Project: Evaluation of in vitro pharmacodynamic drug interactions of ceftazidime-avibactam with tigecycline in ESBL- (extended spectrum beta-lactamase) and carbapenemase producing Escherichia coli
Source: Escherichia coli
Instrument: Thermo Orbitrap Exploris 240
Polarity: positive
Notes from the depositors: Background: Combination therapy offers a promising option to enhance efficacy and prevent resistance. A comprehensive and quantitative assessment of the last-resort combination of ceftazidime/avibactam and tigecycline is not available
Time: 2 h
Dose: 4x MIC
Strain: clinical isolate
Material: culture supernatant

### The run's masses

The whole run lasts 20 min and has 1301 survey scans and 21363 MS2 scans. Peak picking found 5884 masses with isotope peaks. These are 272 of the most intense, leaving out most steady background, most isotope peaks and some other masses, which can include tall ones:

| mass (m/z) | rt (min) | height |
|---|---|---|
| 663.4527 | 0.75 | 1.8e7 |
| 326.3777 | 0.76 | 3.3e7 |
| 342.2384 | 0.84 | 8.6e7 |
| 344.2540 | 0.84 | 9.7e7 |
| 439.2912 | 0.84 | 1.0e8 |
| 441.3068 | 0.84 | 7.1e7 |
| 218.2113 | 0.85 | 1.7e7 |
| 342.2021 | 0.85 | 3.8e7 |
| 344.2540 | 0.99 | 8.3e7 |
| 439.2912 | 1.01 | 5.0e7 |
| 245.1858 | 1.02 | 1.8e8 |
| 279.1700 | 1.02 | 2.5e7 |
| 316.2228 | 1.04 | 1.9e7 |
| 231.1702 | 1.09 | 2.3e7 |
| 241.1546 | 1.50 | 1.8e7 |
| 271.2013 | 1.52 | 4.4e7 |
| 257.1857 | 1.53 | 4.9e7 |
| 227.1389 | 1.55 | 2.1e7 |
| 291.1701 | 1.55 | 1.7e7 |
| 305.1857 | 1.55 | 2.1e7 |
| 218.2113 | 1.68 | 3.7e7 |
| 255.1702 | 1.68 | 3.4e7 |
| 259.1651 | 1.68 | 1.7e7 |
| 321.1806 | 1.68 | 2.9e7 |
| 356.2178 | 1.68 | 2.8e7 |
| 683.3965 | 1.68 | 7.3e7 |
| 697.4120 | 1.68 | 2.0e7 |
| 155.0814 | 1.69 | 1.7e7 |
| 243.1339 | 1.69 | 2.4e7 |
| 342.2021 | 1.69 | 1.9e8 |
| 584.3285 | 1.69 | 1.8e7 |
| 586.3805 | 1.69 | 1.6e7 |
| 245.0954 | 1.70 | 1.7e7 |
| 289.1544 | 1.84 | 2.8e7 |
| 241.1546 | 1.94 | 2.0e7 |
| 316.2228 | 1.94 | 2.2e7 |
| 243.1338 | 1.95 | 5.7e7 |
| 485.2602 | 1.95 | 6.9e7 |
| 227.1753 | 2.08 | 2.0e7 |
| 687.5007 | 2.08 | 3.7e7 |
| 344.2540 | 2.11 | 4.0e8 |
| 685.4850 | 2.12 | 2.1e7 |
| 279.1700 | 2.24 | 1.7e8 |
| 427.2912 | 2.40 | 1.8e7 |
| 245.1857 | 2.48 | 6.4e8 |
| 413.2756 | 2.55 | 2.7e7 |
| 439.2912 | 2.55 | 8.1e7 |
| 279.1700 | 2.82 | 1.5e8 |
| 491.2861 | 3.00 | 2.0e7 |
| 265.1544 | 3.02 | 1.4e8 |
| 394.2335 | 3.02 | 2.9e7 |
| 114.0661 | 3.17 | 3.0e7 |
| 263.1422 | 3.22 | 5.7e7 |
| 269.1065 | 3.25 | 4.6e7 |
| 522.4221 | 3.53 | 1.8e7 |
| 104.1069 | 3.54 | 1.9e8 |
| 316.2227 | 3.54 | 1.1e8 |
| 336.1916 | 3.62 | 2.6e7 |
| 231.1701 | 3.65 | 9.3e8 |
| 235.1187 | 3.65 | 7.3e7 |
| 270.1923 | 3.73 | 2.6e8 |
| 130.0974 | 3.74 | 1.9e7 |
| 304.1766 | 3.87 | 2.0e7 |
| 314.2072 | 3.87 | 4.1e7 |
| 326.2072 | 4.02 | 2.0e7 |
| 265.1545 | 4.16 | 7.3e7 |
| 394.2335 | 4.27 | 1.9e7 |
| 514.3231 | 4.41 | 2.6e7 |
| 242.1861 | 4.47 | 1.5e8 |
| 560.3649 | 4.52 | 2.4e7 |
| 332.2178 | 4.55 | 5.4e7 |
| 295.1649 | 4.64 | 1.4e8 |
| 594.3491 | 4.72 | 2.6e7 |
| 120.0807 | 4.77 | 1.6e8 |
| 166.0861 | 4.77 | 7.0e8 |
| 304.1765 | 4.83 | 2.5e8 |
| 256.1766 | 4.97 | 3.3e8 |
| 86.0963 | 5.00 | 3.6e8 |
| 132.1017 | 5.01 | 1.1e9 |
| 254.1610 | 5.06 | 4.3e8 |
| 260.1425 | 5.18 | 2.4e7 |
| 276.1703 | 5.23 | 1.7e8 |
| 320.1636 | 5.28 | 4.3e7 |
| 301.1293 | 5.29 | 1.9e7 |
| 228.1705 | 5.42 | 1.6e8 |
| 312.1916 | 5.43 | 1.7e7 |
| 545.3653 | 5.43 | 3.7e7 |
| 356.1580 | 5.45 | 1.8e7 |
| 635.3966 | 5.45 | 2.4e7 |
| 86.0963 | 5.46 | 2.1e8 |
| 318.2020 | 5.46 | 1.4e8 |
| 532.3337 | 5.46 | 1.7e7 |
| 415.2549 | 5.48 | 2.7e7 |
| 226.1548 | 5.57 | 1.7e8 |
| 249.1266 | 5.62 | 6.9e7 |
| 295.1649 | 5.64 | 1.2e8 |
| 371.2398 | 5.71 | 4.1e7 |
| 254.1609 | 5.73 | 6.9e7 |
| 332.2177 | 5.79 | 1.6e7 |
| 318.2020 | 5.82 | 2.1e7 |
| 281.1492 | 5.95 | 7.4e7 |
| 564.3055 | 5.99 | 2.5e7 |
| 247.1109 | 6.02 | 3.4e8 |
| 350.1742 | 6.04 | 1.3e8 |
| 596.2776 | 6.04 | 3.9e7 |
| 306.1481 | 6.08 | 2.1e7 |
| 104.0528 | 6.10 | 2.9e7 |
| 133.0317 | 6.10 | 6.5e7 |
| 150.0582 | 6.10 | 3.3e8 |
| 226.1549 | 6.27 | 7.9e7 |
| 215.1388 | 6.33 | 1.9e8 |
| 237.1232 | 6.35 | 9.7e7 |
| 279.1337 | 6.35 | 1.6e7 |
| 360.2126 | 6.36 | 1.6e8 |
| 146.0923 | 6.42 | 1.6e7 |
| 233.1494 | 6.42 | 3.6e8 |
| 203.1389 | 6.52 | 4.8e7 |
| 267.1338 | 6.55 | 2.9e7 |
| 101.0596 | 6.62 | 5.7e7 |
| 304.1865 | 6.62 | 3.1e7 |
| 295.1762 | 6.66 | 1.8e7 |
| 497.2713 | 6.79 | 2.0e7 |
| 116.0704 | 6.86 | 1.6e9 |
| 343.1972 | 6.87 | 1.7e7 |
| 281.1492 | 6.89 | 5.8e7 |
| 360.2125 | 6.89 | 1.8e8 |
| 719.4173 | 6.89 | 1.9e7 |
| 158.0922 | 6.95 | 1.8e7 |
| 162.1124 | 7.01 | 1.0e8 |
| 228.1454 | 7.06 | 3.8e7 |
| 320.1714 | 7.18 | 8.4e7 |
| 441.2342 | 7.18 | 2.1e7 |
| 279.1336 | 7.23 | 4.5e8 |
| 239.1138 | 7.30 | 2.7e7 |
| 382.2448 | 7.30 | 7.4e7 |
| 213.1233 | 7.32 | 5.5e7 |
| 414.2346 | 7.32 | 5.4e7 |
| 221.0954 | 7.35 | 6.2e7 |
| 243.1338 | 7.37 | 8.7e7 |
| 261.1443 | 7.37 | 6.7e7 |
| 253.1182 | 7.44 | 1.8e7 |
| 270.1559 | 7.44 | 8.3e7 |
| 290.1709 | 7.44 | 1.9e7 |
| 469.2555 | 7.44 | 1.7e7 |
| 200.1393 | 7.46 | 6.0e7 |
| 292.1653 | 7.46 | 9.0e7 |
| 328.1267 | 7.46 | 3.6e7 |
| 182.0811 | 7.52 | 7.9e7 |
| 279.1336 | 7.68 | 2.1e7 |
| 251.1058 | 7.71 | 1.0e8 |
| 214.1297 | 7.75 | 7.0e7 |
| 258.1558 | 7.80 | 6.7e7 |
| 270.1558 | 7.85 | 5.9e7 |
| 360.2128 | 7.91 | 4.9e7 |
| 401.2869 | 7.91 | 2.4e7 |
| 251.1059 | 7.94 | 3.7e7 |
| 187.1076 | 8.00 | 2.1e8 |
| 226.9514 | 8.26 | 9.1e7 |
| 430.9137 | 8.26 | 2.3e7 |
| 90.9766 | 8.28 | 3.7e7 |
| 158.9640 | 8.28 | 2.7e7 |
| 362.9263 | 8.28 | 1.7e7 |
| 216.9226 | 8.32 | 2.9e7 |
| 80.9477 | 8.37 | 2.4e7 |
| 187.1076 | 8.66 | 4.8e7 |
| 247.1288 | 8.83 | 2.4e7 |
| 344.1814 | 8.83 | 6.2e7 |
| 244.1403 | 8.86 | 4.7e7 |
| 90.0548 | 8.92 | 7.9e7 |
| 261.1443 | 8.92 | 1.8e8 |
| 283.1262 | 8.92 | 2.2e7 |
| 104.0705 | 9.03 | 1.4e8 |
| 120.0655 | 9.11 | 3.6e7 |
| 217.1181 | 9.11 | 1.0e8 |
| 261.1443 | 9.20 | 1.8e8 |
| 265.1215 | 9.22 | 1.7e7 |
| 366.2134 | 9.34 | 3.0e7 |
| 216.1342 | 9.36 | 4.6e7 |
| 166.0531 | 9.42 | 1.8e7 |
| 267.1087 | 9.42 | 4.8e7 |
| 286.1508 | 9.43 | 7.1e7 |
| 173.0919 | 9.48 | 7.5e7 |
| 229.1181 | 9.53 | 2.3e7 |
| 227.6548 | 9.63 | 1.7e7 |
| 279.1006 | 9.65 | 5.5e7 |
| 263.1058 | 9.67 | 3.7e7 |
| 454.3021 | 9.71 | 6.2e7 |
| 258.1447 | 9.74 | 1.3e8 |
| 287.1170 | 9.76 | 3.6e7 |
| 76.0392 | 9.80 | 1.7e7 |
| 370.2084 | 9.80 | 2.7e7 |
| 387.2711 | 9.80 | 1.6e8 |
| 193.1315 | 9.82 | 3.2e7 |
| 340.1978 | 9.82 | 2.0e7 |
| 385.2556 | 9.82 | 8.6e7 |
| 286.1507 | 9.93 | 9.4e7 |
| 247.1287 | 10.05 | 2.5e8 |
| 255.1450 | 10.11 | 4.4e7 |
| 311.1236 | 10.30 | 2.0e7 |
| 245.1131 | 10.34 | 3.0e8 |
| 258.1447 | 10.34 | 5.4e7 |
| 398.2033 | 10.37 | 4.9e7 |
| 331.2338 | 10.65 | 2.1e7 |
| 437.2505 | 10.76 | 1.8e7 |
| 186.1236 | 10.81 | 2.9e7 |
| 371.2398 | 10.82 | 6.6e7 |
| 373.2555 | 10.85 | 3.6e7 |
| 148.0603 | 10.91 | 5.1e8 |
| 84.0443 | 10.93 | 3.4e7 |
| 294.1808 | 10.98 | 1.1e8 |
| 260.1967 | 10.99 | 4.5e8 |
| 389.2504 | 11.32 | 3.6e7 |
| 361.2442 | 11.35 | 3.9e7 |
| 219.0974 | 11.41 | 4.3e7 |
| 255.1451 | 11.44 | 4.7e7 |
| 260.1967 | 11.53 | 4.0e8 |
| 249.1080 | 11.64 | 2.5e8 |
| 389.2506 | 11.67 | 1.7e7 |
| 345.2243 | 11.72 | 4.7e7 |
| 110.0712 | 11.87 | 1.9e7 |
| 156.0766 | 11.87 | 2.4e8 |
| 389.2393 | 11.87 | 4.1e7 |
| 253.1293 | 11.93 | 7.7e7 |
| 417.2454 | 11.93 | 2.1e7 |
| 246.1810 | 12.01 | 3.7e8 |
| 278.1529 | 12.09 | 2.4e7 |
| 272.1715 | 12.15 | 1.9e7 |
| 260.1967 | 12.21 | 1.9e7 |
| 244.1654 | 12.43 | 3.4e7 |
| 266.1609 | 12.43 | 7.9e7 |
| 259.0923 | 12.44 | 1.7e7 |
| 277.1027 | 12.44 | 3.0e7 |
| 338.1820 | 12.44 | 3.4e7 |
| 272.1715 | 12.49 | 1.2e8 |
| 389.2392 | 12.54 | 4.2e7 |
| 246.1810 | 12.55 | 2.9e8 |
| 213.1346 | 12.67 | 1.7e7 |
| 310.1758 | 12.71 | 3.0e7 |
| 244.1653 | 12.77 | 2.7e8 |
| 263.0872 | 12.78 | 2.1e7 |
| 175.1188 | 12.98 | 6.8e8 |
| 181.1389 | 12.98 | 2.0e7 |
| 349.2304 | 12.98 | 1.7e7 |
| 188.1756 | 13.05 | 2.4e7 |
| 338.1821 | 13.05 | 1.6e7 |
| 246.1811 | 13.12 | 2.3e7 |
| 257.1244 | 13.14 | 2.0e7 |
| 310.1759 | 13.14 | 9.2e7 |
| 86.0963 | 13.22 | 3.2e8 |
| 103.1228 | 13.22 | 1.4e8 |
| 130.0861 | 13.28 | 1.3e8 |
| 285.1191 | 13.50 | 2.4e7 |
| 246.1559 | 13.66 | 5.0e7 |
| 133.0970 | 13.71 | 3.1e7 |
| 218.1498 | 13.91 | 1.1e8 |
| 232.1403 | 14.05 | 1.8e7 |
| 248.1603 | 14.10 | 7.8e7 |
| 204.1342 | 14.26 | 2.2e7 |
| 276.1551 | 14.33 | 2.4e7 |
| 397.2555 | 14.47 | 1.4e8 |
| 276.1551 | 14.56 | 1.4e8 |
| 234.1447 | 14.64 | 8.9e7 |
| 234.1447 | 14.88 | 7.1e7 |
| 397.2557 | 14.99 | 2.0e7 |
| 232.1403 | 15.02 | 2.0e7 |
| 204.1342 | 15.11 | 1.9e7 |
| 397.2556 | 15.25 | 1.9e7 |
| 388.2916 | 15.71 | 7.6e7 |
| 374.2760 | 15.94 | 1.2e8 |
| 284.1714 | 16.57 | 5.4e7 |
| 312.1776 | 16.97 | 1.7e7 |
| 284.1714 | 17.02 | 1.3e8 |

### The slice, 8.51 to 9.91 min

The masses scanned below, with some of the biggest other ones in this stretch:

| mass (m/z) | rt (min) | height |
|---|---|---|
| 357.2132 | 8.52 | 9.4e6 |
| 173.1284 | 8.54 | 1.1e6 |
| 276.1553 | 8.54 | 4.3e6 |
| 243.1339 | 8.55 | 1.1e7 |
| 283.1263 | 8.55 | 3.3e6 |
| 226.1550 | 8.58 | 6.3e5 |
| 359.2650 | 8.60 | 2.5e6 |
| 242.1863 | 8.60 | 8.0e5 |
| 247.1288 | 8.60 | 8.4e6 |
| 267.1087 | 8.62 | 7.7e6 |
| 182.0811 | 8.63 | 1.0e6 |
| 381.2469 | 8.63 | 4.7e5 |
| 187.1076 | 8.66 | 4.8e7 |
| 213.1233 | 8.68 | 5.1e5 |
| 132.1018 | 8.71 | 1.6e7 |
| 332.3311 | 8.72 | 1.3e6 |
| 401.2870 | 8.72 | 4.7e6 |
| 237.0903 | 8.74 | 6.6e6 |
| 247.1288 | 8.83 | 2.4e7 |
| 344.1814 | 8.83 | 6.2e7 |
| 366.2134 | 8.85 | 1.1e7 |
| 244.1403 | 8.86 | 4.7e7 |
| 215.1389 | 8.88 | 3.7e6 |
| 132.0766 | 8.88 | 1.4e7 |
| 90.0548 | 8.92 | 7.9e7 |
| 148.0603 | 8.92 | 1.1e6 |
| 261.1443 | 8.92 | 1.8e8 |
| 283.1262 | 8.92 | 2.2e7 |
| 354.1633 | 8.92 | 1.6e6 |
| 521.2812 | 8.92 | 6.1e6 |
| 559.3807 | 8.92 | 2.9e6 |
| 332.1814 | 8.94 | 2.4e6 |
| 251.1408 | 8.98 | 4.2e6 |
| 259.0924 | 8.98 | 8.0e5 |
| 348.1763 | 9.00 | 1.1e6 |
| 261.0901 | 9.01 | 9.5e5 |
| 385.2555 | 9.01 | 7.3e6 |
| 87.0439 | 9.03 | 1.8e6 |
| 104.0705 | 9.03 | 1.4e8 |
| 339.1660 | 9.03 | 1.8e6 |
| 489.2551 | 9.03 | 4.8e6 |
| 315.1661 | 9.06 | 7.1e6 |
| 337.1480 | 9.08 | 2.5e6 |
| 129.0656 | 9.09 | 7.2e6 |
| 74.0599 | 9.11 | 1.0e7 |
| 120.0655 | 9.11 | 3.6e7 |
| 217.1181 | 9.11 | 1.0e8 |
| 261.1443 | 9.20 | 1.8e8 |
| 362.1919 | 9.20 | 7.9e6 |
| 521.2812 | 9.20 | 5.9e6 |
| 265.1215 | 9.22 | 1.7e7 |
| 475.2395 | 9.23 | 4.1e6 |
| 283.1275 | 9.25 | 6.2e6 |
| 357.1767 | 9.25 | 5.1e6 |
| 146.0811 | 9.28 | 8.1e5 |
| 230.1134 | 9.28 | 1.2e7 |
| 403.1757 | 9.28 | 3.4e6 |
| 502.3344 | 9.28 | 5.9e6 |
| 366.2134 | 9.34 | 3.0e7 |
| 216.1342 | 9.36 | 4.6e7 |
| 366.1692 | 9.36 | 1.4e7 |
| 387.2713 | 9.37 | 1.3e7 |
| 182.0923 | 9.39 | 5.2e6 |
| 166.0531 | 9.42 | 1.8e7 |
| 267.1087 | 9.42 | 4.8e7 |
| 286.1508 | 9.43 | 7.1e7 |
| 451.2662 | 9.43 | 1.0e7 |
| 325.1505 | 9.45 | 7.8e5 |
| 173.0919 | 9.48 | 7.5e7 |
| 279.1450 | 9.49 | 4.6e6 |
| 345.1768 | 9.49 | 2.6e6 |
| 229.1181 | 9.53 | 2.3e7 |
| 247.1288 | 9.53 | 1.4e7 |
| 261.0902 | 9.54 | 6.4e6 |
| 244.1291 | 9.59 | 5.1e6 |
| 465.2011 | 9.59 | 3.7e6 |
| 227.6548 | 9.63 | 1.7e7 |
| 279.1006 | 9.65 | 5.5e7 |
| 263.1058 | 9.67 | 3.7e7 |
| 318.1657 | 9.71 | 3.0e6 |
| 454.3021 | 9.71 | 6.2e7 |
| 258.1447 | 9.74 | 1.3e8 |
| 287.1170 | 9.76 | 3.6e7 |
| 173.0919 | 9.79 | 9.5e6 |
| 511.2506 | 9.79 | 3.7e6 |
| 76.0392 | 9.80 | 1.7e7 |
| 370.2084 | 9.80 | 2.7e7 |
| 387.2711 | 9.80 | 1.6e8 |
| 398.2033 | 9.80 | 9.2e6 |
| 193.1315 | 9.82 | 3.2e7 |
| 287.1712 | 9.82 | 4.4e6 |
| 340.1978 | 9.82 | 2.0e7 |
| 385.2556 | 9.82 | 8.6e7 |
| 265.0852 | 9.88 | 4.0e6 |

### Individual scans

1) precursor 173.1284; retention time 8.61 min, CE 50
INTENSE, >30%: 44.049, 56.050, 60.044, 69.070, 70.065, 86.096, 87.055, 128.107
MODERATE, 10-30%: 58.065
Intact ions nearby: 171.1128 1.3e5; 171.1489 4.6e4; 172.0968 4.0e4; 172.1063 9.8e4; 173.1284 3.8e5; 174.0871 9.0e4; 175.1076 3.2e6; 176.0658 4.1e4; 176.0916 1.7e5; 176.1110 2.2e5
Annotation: Ion formula C8H17N2O2+; adduct and structure open.

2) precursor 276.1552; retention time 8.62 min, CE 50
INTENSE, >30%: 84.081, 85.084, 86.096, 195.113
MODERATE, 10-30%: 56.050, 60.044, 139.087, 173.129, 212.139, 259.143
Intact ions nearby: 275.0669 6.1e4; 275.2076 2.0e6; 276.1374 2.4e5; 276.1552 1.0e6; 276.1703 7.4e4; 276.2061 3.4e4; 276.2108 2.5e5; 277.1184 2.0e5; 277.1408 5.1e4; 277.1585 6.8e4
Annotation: Ion C11H22N3O5+, likely [M+H]+ of C11H21N3O5; structure open.

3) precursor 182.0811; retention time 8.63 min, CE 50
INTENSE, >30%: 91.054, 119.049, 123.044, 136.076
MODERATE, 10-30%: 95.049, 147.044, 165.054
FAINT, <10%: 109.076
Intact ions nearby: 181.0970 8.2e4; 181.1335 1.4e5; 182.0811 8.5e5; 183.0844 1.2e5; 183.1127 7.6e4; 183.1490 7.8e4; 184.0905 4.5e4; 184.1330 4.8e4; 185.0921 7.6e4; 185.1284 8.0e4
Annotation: Putatively Tyrosine (C9H11NO3, [M+H]+): NC(Cc1ccc(O)cc1)C(=O)O

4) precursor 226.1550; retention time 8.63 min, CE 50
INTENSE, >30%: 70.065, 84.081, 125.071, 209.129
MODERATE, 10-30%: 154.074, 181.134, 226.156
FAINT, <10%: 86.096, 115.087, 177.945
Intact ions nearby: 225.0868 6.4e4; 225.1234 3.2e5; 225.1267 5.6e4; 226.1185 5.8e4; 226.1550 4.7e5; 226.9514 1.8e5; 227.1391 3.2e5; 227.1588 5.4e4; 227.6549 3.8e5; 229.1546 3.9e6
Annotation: Ion C11H20N3O2+, likely [M+H]+ of C11H19N3O2; structure open.

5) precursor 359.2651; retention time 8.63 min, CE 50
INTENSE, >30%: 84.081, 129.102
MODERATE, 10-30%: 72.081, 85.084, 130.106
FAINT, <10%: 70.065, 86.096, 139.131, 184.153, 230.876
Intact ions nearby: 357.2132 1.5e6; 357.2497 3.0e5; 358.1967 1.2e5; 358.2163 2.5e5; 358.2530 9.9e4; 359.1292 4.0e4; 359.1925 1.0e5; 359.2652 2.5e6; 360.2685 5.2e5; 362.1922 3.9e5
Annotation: Ion C17H35N4O4+, likely [M+H]+ of C17H34N4O4; structure open.

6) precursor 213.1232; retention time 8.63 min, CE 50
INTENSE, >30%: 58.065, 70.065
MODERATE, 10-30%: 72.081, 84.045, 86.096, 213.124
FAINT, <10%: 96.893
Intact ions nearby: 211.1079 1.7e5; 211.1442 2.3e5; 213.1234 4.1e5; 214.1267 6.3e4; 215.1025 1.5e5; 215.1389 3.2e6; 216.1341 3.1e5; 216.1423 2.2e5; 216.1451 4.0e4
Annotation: Ion formula C10H17N2O3+; adduct and structure open.

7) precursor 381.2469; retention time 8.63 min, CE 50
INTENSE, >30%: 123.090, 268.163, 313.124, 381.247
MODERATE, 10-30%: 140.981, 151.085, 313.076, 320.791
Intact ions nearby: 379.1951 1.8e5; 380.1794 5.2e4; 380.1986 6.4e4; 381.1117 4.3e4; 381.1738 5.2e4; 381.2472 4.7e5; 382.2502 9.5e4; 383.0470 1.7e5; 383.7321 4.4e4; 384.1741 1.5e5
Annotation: Ion C17H34N4NaO4+, likely [M+Na]+ of C17H34N4O4; structure open.

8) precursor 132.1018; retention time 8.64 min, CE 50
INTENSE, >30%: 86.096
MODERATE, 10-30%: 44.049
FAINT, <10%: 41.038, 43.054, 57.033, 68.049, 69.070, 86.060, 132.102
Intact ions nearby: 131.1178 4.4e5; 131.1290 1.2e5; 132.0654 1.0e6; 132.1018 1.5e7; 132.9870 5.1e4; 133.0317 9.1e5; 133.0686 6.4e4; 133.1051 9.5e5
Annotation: C6H13NO2, [M+H]+: Leucine or an isomer (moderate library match). CC(C)CC(N)C(=O)O Ambiguous: Norleucine (CCCCC(N)C(=O)O) fits too.

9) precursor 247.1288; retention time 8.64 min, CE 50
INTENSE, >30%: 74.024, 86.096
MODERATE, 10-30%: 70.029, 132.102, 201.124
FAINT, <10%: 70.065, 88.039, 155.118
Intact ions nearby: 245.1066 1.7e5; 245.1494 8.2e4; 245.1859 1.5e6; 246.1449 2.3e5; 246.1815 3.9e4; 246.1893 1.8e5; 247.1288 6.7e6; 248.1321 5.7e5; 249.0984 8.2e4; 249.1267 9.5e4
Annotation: Ion C10H19N2O5+, likely [M+H]+ of C10H18N2O5; structure open.
Chance of each structure for C10H18N2O5 [M+H]+:
  beta-Aspartylleucine, CC(C)CC(NC(=O)CC(N)C(=O)O)C(=O)O 43%
  Asp-Ile, CCC(C)C(NC(=O)C(N)CC(=O)O)C(=O)O 3%
  not listed 54%

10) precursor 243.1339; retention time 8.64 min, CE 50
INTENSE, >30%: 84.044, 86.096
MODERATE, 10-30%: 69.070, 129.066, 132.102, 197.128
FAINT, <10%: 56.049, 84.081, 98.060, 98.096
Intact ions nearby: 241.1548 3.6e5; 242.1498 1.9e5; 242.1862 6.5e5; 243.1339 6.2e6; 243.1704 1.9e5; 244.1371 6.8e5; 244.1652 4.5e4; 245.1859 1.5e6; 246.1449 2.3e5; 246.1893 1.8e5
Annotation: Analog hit: Pyroglutamylvaline | CC(C)C(NC(=O)C1CCC(=O)N1)C(=O)O | [M+H]+ | delta +14.0157 | +CH2. That gives C11H18N2O4 ([M+H]+). Most simply one more CH2 (methylated form or homolog), position undetermined. The formula is firmer than the structure.

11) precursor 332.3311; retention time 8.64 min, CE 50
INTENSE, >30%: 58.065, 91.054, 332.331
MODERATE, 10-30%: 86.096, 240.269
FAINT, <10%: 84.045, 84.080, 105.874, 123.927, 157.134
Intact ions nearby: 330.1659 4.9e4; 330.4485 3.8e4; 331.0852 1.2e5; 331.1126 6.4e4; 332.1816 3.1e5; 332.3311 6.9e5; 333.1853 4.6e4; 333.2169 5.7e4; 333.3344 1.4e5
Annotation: Ion formula C23H42N+; adduct and structure open.

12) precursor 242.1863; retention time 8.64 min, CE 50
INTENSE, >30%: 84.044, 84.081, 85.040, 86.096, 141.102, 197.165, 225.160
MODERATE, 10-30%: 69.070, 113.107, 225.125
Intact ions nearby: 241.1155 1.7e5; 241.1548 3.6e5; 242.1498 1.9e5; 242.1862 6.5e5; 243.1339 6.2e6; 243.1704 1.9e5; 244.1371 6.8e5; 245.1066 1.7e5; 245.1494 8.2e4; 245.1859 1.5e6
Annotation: Ion C12H24N3O2+, likely [M+H]+ of C12H23N3O2; structure open.
Chance of each structure for C12H23N3O2 [M+H]+:
  3-(4-aminobutyl)-6-(2-methylpropyl)piperazine-2,5-dione, CC(C)CC1NC(=O)C(CCCCN)NC1=O 34%
  3-(4-aminobutyl)-6-[(2S)-butan-2-yl]piperazine-2,5-dione, CCC(C)C1NC(=O)C(CCCCN)NC1=O (in silico) 12%
  not listed 54%

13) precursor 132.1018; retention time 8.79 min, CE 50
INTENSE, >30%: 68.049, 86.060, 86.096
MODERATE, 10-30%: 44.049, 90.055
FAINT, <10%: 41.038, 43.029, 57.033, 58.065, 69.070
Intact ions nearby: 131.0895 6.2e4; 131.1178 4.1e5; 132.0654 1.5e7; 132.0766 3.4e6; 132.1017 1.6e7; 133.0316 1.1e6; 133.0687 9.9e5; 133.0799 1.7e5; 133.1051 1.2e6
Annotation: Neutral losses: CH2O2 to 86.096, C2H6O to 86.060. [M+H]+ of C6H13NO2; a weak lead is Leucine, CC(C)CC(N)C(=O)O or something close to it. The spectrum may be mixed.

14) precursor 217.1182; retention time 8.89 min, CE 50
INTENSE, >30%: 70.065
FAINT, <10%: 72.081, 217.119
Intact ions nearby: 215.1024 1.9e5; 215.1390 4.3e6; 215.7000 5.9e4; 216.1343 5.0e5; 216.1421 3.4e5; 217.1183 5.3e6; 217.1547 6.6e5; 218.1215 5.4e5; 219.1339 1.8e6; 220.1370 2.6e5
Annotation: Ion C9H17N2O4+, likely [M+H]+ of C9H16N2O4; structure open. Likely class: Carboxylic acids and derivatives.
Chance of each structure for C9H16N2O4 [M+H]+:
  prolylthreonine, CC(O)C(NC(=O)C1CCCN1)C(=O)O 47%
  H-thr-pro-oh, CC(O)C(N)C(=O)N1CCCC1C(=O)O 4%
  not listed 49%

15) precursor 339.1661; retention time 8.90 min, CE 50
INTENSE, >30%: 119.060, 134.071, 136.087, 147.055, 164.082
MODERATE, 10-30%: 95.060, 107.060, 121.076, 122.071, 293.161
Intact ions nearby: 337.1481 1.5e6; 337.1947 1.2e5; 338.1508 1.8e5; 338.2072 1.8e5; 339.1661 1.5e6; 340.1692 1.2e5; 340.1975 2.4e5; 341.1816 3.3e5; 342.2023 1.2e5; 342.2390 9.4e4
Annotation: Neutral losses: CH2O2 to 293.161, C8H13NO5 to 136.087. Ion C15H23N4O5+, likely [M+H]+ of C15H22N4O5; structure open.

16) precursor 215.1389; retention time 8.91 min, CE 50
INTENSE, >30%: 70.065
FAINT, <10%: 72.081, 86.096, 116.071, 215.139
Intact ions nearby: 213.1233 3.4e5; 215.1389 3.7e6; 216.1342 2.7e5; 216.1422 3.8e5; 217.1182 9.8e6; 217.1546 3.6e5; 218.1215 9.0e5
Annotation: Ion formula C10H19N2O3+; adduct and structure open.

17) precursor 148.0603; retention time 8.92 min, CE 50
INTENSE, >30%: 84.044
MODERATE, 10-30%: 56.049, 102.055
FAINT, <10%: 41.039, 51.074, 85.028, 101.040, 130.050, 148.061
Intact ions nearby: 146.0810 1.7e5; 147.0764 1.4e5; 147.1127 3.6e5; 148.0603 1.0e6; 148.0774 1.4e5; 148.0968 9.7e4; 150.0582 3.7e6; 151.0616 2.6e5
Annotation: C5H9NO4, seen as [M+H]+. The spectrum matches glutamic acid, NC(CCC(=O)O)C(=O)O (MSI level 2).

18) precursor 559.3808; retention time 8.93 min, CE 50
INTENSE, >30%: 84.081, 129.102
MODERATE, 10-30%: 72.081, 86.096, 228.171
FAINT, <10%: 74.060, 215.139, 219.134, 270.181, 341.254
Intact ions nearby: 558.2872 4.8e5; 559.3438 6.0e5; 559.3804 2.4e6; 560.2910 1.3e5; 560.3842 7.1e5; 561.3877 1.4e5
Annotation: Ion C26H51N6O7+, likely [M+H]+ of C26H50N6O7; structure open. Likely class: Carboxylic acids and derivatives.

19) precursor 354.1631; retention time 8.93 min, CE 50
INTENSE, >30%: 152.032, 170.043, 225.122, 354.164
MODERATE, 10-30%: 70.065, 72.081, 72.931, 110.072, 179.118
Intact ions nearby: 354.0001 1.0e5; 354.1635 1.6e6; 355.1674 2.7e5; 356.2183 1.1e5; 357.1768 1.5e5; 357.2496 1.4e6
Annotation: Ion C14H25N3NaO6+, likely [M+Na]+ of C14H25N3O6; structure open.

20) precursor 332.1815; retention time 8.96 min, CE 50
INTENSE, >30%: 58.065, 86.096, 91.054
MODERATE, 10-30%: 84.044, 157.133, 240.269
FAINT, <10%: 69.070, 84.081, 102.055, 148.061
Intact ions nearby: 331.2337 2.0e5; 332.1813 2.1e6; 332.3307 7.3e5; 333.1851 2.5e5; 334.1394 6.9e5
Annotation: Appears at about the same time as scan 19, and the two masses fit one molecule, C14H25N3O6, as [M+Na]+ there and [M+H]+ here. That would make the ion C14H26N3O6+.
Chance of each structure for C14H25N3O6 [M+H]+:
  Ile-Ala-Glu, CCC(C)C(N)C(=O)NC(C)C(=O)NC(CCC(=O)O)C(=O)O 27%
  Ala-Ile-Glu, CCC(C)C(NC(=O)C(C)N)C(=O)NC(CCC(=O)O)C(=O)O 13%
  not listed 60%

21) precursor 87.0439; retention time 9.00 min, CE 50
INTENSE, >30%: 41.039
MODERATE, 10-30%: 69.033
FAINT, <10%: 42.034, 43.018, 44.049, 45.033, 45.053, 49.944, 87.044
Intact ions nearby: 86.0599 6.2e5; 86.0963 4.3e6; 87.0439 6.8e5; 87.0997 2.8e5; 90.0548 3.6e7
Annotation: Ion C4H7O2+, likely [M+H]+ of C4H6O2; structure open.
Chance of each structure for C4H6O2 [M+H]+:
  Crotonic acid, CC=CC(=O)O 11%
  gamma-Butyrolactone, O=C1CCCO1 8%
  Cyclopropane carboxylic acid, O=C(O)C1CC1 8%
  Methacrylic acid, C=C(C)C(=O)O 4%
  beta-Butyrolactone, CC1CC(=O)O1 4%
  not listed 65%

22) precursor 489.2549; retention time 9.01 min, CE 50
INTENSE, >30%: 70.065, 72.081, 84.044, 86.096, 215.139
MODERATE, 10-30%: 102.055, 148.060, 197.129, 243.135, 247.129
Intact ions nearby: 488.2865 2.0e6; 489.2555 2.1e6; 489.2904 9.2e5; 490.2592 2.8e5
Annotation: Ion formula C21H37N4O9+; adduct and structure open.

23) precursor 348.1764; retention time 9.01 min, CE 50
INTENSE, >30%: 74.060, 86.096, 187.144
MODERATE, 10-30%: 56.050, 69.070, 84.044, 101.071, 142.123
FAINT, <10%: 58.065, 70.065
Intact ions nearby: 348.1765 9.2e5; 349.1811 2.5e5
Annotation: [M+H]+ of C14H25N3O7; a weak lead is Thr-Ile-Asp, CCC(C)C(NC(=O)C(N)C(C)O)C(=O)NC(CC(=O)O)C(=O)O or something close to it.

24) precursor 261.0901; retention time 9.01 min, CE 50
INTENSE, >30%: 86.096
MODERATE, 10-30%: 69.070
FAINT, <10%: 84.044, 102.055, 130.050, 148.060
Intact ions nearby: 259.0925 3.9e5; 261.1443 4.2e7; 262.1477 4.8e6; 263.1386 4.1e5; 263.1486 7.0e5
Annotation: Ion formula C10H17N2O4S+; adduct and structure open.
Chance of each structure:
  PyroGlu-Met, CSCCC(NC(=O)C1CCC(=O)N1)C(=O)O as [M+H]+ 16%
  Glu-Met, CSCCC(NC(=O)C(N)CCC(=O)O)C(=O)O as [M+H-H2O]+ 8%
  Met-Glu, CSCCC(N)C(=O)NC(CCC(=O)O)C(=O)O as [M+H-H2O]+ 5%
  not listed 71%

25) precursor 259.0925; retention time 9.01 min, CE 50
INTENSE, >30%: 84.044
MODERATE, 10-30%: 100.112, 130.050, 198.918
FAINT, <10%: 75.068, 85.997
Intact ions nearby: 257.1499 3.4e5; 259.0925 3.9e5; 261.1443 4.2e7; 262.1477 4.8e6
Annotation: Ion formula C10H15N2O6+; adduct and structure open. Likely class: Carboxylic acids and derivatives.

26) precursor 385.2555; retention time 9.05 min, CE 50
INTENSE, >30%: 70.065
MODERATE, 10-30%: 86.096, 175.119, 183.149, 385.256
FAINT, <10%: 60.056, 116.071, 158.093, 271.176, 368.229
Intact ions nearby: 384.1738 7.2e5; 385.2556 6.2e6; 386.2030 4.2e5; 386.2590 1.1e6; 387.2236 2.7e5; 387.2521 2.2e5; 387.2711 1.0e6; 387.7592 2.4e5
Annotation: Ion C17H33N6O4+, likely [M+H]+ of C17H32N6O4; structure open.
Chance of each structure for C17H32N6O4 [M+H]+:
  prolylisoleucylarginine, CCC(C)C(NC(=O)C1CCCN1)C(=O)NC(CCCN=C(N)N)C(=O)O 34%
  Pro-Leu-Arg, CC(C)CC(NC(=O)C1CCCN1)C(=O)NC(CCCN=C(N)N)C(=O)O 5%
  not listed 61%

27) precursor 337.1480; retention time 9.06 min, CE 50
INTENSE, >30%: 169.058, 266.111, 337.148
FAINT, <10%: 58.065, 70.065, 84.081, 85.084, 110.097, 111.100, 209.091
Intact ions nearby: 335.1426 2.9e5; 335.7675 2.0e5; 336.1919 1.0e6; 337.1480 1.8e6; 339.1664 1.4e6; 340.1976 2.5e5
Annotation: Ion C13H22N4NaO5+, likely [M+Na]+ of C13H22N4O5; structure open. Likely class: Polypeptides.
Chance of each structure for C13H22N4O5 [M+Na]+:
  CC(NC(=O)C1CCCN1C(=O)C(C)NC(=O)CN)C(=O)O 22%
  CC(N)C(=O)NCC(=O)N1CCCC1C(=O)NC(C)C(=O)O (in silico) 4%
  not listed 74%

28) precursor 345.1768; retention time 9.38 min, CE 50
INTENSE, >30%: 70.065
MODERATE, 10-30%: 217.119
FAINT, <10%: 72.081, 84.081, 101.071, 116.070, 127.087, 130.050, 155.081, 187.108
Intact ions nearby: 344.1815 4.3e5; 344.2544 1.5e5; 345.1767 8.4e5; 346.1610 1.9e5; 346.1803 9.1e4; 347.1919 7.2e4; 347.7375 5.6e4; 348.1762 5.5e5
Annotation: Ion C14H25N4O6+, likely [M+H]+ of C14H24N4O6; structure open.
Chance of each structure for C14H24N4O6 [M+H]+:
  CC(N)C(=O)NCC(=O)N1CCCC1C(=O)NC(C(=O)O)C(C)O (in silico) 9%
  CC(NC(=O)CN)C(=O)N1CCCC1C(=O)NC(C(=O)O)C(C)O (in silico) 4%
  not listed 87%

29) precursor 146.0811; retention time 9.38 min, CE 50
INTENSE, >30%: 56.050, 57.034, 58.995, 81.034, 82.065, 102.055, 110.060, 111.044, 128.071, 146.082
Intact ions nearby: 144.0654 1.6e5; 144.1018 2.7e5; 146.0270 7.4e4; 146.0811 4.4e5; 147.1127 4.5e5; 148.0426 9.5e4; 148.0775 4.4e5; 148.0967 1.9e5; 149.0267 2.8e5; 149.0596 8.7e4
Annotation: Ion formula C6H12NO3+; adduct and structure open.
Chance of each structure for C6H13NO4 [M+H-H2O]+:
  5-amino-6-(hydroxymethyl)oxane-2,3-diol, NC1CC(O)C(O)OC1CO 5%
  2-deoxy-scyllo-inosamine, NC1CC(O)C(O)C(O)C1O 5%
  not listed 90%

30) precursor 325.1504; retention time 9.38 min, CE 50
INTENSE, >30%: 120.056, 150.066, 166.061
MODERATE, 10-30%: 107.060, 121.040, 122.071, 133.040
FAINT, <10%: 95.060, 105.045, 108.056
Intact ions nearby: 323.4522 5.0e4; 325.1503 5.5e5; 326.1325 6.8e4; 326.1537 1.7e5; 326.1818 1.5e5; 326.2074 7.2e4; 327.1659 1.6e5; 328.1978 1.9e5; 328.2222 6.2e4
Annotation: Ion formula C14H21N4O5+; adduct and structure open.

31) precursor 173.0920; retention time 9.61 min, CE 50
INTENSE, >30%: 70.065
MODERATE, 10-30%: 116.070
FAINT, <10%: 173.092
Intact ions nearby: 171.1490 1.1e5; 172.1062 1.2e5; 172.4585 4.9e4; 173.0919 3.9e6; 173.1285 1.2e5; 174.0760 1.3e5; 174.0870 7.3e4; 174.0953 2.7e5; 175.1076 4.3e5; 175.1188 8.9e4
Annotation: [M+H]+ of C7H12N2O3: Glycyl-L-proline, NCC(=O)N1CCCC1C(=O)O, or an isomer much like it. Likely class: Carboxylic acids and derivatives.

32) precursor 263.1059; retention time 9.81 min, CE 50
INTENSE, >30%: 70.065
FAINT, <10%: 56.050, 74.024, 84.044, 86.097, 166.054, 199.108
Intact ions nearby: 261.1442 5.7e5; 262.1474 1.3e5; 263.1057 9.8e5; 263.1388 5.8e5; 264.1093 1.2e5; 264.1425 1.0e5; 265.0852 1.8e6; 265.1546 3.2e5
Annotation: Ion C10H19N2O4S+, likely [M+H]+ of C10H18N2O4S; structure open. Likely class: Carboxylic acids and derivatives.
Chance of each structure for C10H18N2O4S [M+H]+:
  CS(=O)CCC(NC(=O)C1CCCN1)C(=O)O (in silico) 21%
  not listed 79%

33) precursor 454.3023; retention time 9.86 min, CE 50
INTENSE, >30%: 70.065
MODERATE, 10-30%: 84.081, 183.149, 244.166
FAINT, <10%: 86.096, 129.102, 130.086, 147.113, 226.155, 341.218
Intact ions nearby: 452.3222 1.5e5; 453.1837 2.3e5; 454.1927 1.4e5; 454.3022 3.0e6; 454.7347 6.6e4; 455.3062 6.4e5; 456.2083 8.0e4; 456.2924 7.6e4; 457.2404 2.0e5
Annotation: Ion C22H40N5O5+, likely [M+H]+ of C22H39N5O5; structure open.
Chance of each structure for C22H39N5O5 [M+H]+:
  CCC(C)C(N)C(=O)N1CCCC1C(=O)N1CCCC1C(=O)NC(CCCCN)C(=O)O (in silico) 20%
  not listed 80%

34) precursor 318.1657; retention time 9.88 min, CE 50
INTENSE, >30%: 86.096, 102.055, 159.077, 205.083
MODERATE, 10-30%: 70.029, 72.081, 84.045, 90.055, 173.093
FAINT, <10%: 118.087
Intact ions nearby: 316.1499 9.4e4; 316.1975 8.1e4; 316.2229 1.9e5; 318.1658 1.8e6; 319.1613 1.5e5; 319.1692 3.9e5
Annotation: Ion C13H24N3O6+, likely [M+H]+ of C13H23N3O6; structure open.
Chance of each structure for C13H23N3O6 [M+H]+:
  Leu-Asp-Ala, CC(C)CC(N)C(=O)NC(CC(=O)O)C(=O)NC(C)C(=O)O 15%
  Ile-Asp-Ala, CCC(C)C(N)C(=O)NC(CC(=O)O)C(=O)NC(C)C(=O)O 8%
  not listed 77%

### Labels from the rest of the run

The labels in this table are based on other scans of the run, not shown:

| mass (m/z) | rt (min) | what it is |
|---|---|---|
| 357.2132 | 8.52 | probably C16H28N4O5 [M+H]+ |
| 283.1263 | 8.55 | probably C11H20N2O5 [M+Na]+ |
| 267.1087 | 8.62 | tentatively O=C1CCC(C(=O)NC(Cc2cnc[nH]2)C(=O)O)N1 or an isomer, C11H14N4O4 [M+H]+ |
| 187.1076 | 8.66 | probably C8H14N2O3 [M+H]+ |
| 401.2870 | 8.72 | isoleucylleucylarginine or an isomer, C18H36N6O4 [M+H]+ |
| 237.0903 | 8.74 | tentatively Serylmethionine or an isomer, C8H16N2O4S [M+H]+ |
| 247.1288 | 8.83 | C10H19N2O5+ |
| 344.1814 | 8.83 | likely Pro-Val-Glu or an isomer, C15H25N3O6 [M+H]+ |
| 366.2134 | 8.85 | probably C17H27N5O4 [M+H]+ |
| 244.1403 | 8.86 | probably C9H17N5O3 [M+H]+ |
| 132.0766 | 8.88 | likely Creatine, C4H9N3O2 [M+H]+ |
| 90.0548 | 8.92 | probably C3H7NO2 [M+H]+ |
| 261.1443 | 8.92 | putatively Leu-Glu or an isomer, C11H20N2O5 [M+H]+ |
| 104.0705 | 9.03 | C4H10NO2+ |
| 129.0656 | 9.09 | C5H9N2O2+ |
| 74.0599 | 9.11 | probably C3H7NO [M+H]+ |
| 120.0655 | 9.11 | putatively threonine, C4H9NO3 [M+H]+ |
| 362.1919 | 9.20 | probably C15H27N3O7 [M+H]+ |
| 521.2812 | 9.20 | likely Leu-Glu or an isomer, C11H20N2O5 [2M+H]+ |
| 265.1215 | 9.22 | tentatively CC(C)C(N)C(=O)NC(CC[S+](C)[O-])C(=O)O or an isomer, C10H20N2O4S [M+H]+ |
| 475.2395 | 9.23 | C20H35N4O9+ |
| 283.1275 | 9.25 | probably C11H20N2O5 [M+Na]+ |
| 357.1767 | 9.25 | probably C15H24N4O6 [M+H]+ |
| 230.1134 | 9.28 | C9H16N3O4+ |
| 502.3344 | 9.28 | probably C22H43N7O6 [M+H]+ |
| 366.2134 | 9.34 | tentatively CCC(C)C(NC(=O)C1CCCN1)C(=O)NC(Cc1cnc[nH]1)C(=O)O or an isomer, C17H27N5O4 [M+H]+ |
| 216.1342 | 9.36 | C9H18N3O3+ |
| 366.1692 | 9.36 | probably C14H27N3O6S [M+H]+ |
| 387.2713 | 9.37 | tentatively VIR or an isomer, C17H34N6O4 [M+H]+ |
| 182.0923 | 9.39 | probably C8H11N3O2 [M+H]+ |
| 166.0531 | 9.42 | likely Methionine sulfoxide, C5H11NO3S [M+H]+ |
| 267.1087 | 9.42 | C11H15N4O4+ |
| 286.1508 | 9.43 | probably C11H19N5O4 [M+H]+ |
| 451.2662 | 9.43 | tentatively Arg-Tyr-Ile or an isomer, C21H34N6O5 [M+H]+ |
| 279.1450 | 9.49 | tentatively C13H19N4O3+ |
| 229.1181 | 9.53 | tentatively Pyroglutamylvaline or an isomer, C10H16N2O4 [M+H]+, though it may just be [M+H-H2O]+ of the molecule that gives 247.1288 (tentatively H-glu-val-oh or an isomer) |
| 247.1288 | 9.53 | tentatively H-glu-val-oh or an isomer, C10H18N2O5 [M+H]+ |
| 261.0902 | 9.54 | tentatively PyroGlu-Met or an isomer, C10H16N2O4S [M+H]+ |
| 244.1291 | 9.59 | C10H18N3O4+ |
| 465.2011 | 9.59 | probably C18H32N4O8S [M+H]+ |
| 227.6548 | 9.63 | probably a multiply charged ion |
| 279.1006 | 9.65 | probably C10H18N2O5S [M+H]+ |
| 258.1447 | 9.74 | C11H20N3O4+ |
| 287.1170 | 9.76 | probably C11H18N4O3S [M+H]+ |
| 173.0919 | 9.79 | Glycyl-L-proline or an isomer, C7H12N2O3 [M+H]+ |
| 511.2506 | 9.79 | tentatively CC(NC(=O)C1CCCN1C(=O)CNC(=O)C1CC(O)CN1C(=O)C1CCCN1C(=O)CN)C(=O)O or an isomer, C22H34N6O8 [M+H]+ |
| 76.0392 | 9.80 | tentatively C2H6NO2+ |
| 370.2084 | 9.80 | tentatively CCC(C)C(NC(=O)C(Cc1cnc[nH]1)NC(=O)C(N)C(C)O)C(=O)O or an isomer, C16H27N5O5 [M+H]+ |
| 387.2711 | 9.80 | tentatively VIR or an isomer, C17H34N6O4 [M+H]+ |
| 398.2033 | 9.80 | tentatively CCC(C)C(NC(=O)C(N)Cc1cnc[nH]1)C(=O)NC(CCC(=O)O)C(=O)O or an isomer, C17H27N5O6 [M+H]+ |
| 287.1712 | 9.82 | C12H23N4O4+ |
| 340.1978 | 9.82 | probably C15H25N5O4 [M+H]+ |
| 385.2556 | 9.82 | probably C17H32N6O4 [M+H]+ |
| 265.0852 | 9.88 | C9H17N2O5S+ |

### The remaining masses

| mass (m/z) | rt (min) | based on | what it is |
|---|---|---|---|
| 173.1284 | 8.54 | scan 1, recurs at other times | C8H17N2O2+ (perhaps background, or a peak's tail) |
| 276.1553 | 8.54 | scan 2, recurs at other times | probably C11H21N3O5 [M+H]+ (perhaps background, or a peak's tail) |
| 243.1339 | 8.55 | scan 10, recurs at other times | probably C11H18N2O4 [M+H]+ (perhaps background, or a peak's tail) |
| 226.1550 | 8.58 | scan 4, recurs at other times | probably C11H19N3O2 [M+H]+ (perhaps background, or a peak's tail) |
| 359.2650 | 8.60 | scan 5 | probably C17H34N4O4 [M+H]+ |
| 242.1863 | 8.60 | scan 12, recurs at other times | probably C12H23N3O2 [M+H]+ (perhaps background, or a peak's tail) |
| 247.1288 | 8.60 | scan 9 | probably C10H18N2O5 [M+H]+ |
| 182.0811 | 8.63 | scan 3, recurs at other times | putatively Tyrosine, C9H11NO3 [M+H]+ (perhaps background, or a peak's tail) |
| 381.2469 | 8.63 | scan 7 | probably C17H34N4O4 [M+Na]+ |
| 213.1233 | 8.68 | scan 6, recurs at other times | C10H17N2O3+ (perhaps background, or a peak's tail) |
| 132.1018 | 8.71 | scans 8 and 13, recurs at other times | tentatively Leucine or an isomer, C6H13NO2 [M+H]+ (perhaps background, or a peak's tail) |
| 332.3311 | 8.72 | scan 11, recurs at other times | C23H42N+ (perhaps background, or a peak's tail) |
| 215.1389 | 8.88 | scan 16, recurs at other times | C10H19N2O3+ (perhaps background, or a peak's tail) |
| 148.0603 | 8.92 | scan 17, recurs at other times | putatively glutamic acid, C5H9NO4 [M+H]+ (perhaps background, or a peak's tail) |
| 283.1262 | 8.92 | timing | probably [M+Na]+ of the molecule that gives 261.1443 (putatively Leu-Glu or an isomer) |
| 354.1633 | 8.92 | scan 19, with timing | probably [M+Na]+ of the molecule that gives 332.1814 (C14H25N3O6) |
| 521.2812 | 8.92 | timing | probably [2M+H]+ of the molecule that gives 261.1443 (putatively Leu-Glu or an isomer) |
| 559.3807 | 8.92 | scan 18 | probably C26H50N6O7 [M+H]+ |
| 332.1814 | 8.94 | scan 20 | probably C14H25N3O6 [M+H]+ |
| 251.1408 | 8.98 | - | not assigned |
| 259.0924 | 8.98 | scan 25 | C10H15N2O6+ |
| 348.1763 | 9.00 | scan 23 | tentatively Thr-Ile-Asp or an isomer, C14H25N3O7 [M+H]+ |
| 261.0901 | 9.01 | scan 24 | C10H17N2O4S+ |
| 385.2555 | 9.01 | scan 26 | probably C17H32N6O4 [M+H]+ |
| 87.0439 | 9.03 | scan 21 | probably C4H6O2 [M+H]+ |
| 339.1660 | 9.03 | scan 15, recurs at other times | probably C15H22N4O5 [M+H]+ (perhaps background, or a peak's tail) |
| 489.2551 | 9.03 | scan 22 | C21H37N4O9+ |
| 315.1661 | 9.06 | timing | probably [M+H]+ of the molecule that gives 337.1480 (C13H22N4O5) |
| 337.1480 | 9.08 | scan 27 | probably C13H22N4O5 [M+Na]+ |
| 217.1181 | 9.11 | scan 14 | probably C9H16N2O4 [M+H]+ |
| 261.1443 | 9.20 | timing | probably [M+H]+ of the molecule that gives 521.2812 (likely Leu-Glu or an isomer) |
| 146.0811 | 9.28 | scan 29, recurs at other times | C6H12NO3+ (perhaps background, or a peak's tail) |
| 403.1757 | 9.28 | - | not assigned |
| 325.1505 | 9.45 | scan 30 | C14H21N4O5+ |
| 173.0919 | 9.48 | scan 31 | Glycyl-L-proline or an isomer, C7H12N2O3 [M+H]+ |
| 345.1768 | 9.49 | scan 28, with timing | probably [2M+H]+ of the molecule that gives 173.0919 (Glycyl-L-proline or an isomer) |
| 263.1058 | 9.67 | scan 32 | probably C10H18N2O4S [M+H]+ |
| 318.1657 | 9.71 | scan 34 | probably C13H23N3O6 [M+H]+ |
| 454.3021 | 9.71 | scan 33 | probably C22H39N5O5 [M+H]+ |
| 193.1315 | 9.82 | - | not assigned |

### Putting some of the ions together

- At 8.92 min, 3 masses probably come from one molecule, putatively Leu-Glu or an isomer (C11H20N2O5): 261.1443 [M+H]+, 283.1262 [M+Na]+ and 521.2812 [2M+H]+.
- At 8.94 min, 2 masses probably come from one molecule, C14H25N3O6: 332.1814 [M+H]+ and 354.1633 [M+Na]+.
- At 9.08 min, 2 masses probably come from one molecule, C13H22N4O5: 337.1480 [M+Na]+ and 315.1661 [M+H]+.
- At 9.20 min, 2 masses probably come from one molecule, likely Leu-Glu or an isomer (C11H20N2O5): 521.2812 [2M+H]+ and 261.1443 [M+H]+.
- At 9.48 min, 2 masses probably come from one molecule, Glycyl-L-proline or an isomer (C7H12N2O3): 173.0919 [M+H]+ and 345.1768 [2M+H]+.